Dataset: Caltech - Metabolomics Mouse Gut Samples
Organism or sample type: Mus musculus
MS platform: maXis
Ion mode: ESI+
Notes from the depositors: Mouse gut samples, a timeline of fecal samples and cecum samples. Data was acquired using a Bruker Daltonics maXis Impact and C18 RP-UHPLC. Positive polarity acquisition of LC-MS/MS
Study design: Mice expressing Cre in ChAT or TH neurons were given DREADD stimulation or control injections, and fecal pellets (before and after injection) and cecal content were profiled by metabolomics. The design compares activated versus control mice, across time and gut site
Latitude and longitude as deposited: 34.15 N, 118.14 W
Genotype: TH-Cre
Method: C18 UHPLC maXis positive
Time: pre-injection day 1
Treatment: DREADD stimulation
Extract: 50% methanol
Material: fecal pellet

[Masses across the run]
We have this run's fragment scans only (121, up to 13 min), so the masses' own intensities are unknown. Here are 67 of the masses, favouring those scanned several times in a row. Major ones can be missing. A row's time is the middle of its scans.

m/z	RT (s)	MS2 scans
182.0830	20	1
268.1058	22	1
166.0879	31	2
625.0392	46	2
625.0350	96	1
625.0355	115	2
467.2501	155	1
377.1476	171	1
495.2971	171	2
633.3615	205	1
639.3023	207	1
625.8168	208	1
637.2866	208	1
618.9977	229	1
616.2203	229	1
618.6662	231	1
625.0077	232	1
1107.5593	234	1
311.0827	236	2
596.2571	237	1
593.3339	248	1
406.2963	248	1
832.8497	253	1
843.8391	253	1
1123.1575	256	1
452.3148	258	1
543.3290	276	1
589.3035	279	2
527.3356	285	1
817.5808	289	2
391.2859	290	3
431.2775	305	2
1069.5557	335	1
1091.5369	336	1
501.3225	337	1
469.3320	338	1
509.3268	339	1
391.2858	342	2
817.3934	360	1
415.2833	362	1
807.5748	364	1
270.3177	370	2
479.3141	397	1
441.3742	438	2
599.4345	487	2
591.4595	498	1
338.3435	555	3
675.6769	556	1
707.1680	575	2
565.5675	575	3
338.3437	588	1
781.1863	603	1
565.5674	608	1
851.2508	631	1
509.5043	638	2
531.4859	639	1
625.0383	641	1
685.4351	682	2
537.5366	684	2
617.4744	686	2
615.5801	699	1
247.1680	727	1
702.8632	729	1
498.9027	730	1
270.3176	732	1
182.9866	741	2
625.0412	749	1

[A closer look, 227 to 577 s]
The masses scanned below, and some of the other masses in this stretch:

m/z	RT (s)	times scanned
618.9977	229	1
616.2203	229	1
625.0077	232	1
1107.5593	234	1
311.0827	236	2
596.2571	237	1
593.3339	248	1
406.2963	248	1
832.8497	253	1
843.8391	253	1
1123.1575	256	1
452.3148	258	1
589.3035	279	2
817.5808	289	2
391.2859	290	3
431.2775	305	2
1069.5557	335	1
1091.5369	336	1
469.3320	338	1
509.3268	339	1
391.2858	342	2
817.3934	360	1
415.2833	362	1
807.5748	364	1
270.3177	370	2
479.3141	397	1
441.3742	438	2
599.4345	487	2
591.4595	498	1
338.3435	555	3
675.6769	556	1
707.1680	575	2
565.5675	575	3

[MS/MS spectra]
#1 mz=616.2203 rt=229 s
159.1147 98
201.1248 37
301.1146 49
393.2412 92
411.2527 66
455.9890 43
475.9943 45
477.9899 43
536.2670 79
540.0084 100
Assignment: Ion C26H43NNaO10S2+, likely [M+Na]+ of C26H43NO10S2; structure open. A better scan would help confirm this.
Peaks: m/z 411.2527 C24H36NaO4+; m/z 536.2670 C26H43NNaO7S+ (loss of SO3)

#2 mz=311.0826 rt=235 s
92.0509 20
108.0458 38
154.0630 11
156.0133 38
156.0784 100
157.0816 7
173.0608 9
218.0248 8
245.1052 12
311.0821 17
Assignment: [M+H]+ of C12H14N4O4S, probably Sulfadimethoxine, COc1cc(NS(=O)(=O)c2ccc(N)cc2)nc(OC)n1. Likely class: Benzene and substituted derivatives.
Possible structures for C12H14N4O4S [M+H]+ (probability): Sulfadimethoxine, COc1cc(NS(=O)(=O)c2ccc(N)cc2)nc(OC)n1 0.79; sulphamoprine, COc1cc(OC)nc(NS(=O)(=O)c2ccc(N)cc2)n1 0.09; Sulfadoxine, COc1ncnc(NS(=O)(=O)c2ccc(N)cc2)c1OC 0.05; something else 0.07
Peaks: m/z 92.0509 C6H6N+ (*c1ccc(N)cc1); m/z 108.0458 C6H6NO+; m/z 154.0630 C6H8N3O2+ (*Nc1cc(OC)nc(OC)n1); m/z 156.0133 C6H6NO2S+ (*S(=O)(=O)c1ccc(N)cc1); m/z 156.0784 C6H10N3O2+ (*Nc1cc(OC)nc(OC)n1); m/z 218.0248 C6H8N3O4S+ (*S(=O)(=O)Nc1cc(OC)nc(OC)n1); m/z 245.1052 C12H13N4O2+ (loss of H2O2S); m/z 311.0821 C12H15N4O4S+ (precursor)

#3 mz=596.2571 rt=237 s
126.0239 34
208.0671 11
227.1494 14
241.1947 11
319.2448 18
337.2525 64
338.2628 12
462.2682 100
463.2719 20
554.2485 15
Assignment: [M+H]+ of C26H45NO10S2; a weak lead is 3-Sulfocholyltaurine, CC(CCC(=O)NCCS(=O)(=O)O)C1CCC2C3C(O)CC4CC(OS(=O)(=O)O)CCC4(C)C3CC(O)C12C or something close to it.
Possible structures for C26H45NO10S2 [M+H]+ (probability): 3-Sulfocholyltaurine, CC(CCC(=O)NCCS(=O)(=O)O)C1CCC2C3C(O)CC4CC(OS(=O)(=O)O)CCC4(C)C3CC(O)C12C 0.40; CC(CCC(=O)NCCS(=O)(=O)O)C1CCC2C3C(OS(=O)(=O)O)CC4CC(O)CCC4(C)C3CC(O)C12C 0.13; CC(CCC(=O)NCCS(=O)(=O)O)C1CCC2C3C(OS(=O)(=O)O)C(O)C4CC(O)CCC4(C)C3CCC12C 0.06; something else 0.41
Peaks: m/z 126.0239 C2H8NO3S+; m/z 208.0671 C7H14NO4S+; m/z 227.1494 C13H23OS+; m/z 319.2448 C24H31+; m/z 554.2485 C24H44NO9S2+ (loss of C2H2O)

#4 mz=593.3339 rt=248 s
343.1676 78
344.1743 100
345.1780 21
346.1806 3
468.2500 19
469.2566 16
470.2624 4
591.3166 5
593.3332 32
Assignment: Ion C33H45N4O6+, likely [M+H]+ of C33H44N4O6; structure open. Likely class: Tetrapyrroles and derivatives.
Possible structures for C33H44N4O6 [M+H]+ (probability): CCC1=C(C)C(Cc2[nH]c(C=C3N=C(CC4NC(=O)C(C)C4CC)C(C)=C3CCC(=O)O)c(CCC(=O)O)c2C)NC1=O (in silico) 0.16; something else 0.84
Peaks: m/z 469.2566 C30H33N2O3+; m/z 593.3332 C33H45N4O6+ (precursor)

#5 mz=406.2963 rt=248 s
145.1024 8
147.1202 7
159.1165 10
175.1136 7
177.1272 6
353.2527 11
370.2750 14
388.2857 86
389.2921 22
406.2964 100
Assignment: Ion C24H40NO4+, likely [M+H]+ of C24H39NO4; structure open.
Possible structures for C24H39NO4 [M+H]+ (probability): CC(CCC(=O)O)C1CCC2C3NC(=O)CC4CC(O)CCC4(C)C3CCC12C 0.14; CC(CCC(=O)O)C1CCC2C3C(=NO)CC4CC(O)CCC4(C)C3CCC12C 0.10; CC(CCC(=O)O)C1CCC2C3CCC4CC(O)CCC4(C)C3CC(=O)NC12C 0.04; something else 0.72
Peaks: m/z 145.1024 C11H13+; m/z 175.1136 C12H15O+; m/z 353.2527 C24H33O2+ (loss of 2 H2O + NH3); m/z 388.2857 C24H38NO3+ (loss of H2O); m/z 406.2964 C24H40NO4+ (precursor)

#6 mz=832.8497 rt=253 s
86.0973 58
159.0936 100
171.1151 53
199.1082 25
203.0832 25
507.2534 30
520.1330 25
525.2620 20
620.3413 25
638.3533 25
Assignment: Low-mass fragments fit 86.0973 C5H12N+. Possible markers: 86.0973 (leucine or isoleucine immonium). Formula: undetermined. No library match.

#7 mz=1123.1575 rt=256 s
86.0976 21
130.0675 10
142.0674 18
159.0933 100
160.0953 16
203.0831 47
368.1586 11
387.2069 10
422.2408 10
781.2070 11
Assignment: Low-mass fragments fit 142.0674 C10H8N+, 130.0675 C9H8N+, 86.0976 C5H12N+. Formula: undetermined. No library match.

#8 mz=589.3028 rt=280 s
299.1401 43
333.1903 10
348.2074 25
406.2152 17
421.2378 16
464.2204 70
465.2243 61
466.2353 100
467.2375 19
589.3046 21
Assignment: Ion C33H41N4O6+, likely [M+H]+ of C33H40N4O6; structure open. Likely class: Tetrapyrroles and derivatives.
Possible structures for C33H40N4O6 [M+H]+ (probability): CC=C1C(=CC2=NC(=Cc3[nH]c(CC4NC(=O)C(CC)=C4C)c(C)c3CCC(=O)O)C(CCC(=O)O)=C2C)NC(=O)C1C (in silico) 0.13; something else 0.87
Peaks: m/z 333.1903 C23H25O2+; m/z 406.2152 C24H28N3O3+ (loss of C9H13NO3); m/z 421.2378 C22H33N2O6+ (loss of C11H8N2); m/z 464.2204 C26H30N3O5+ (loss of C7H11NO); m/z 465.2243 C30H29N2O3+; m/z 466.2353 C26H32N3O5+ (loss of C7H9NO); m/z 589.3046 C33H41N4O6+ (precursor)

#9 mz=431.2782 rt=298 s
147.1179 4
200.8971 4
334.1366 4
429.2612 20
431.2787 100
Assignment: Best ion formula, uncertain: C24H40NaO5+. A better scan would help confirm this.

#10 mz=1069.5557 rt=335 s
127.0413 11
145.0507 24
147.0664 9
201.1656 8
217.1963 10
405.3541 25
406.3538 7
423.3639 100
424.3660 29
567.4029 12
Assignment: [M+H]+ of C54H84O21; probably Soyasaponin bg, CC1=C(O)C(=O)CC(OC2CC(C)(C)CC3C4=CCC5C6(C)CCC(OC7OC(C(=O)O)C(O)C(O)C7OC7OC(CO)C(O)C(O)C7OC7OC(C)C(O)C(O)C7O)C(C)(CO)C6CCC5(C)C4(C)CCC23C)O1 or a near isomer.
Peaks: m/z 127.0413 C6H7O3+; m/z 145.0507 C6H9O4+; m/z 147.0664 C6H11O4+; m/z 201.1656 C15H21+; m/z 217.1963 C16H25+; m/z 405.3541 C30H45+; m/z 423.3639 C30H47O+

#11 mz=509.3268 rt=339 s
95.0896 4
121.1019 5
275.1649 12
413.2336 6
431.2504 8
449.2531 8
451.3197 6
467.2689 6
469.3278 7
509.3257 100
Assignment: Best ion formula, uncertain: C30H46NaO5+.
Peaks: m/z 121.1019 C9H13+; m/z 275.1649 C15H24NaO3+; m/z 451.3197 C28H44NaO3+ (loss of C2H2O2); m/z 509.3257 C30H46NaO5+ (precursor)

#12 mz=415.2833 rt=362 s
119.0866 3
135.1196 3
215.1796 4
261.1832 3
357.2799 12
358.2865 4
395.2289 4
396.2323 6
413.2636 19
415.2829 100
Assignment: Ion formula C24H40NaO4+; adduct and structure open.

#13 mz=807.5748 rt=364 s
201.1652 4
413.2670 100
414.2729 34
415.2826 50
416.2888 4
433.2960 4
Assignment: Ion formula C48H80NaO8+; adduct and structure open. A better scan would help confirm this.

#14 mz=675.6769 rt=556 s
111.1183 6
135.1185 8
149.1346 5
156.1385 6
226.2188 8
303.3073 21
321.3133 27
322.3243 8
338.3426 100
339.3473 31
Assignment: Ion formula C44H87N2O2+; adduct and structure open.

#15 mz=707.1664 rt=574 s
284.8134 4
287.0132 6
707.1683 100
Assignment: Reads as siloxane background ion. A better scan would help confirm this.

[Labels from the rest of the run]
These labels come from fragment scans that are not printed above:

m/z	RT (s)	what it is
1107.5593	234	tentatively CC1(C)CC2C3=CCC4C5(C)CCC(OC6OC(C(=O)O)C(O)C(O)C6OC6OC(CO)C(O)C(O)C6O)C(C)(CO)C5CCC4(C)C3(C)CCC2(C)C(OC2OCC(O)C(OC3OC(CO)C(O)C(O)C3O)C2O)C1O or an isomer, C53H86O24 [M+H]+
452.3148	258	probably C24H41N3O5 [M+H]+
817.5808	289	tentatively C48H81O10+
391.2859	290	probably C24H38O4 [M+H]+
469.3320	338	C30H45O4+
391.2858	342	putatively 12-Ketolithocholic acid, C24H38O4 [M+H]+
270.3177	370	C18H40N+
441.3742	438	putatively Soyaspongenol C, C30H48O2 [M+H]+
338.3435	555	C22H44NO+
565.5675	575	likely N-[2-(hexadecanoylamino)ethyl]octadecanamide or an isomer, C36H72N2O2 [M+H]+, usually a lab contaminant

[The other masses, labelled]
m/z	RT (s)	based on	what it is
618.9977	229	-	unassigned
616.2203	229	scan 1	probably C26H43NO10S2 [M+Na]+
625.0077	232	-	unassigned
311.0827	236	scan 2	likely Sulfadimethoxine, C12H14N4O4S [M+H]+, often an added standard
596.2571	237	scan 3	tentatively 3-Sulfocholyltaurine or an isomer, C26H45NO10S2 [M+H]+
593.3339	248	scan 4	probably C33H44N4O6 [M+H]+
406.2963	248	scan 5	probably C24H39NO4 [M+H]+
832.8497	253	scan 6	unassigned
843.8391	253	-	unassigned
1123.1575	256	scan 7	unassigned
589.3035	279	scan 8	probably C33H40N4O6 [M+H]+
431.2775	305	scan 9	tentatively C24H40NaO5+
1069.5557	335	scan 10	likely Soyasaponin bg or an isomer, C54H84O21 [M+H]+
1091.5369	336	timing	probably [M+Na]+ of the molecule that gives 1069.5557 (likely Soyasaponin bg or an isomer)
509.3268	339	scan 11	tentatively C30H46NaO5+
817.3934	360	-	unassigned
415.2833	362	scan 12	probably C24H40NaO4+
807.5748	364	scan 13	probably C48H80NaO8+
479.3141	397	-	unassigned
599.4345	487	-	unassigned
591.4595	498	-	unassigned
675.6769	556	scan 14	probably C44H87N2O2+
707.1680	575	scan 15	probably a siloxane background ion

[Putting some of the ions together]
- At 335 s, 2 masses probably come from one molecule, likely Soyasaponin bg or an isomer (C54H84O21): 1069.5557 [M+H]+ and 1091.5369 [M+Na]+.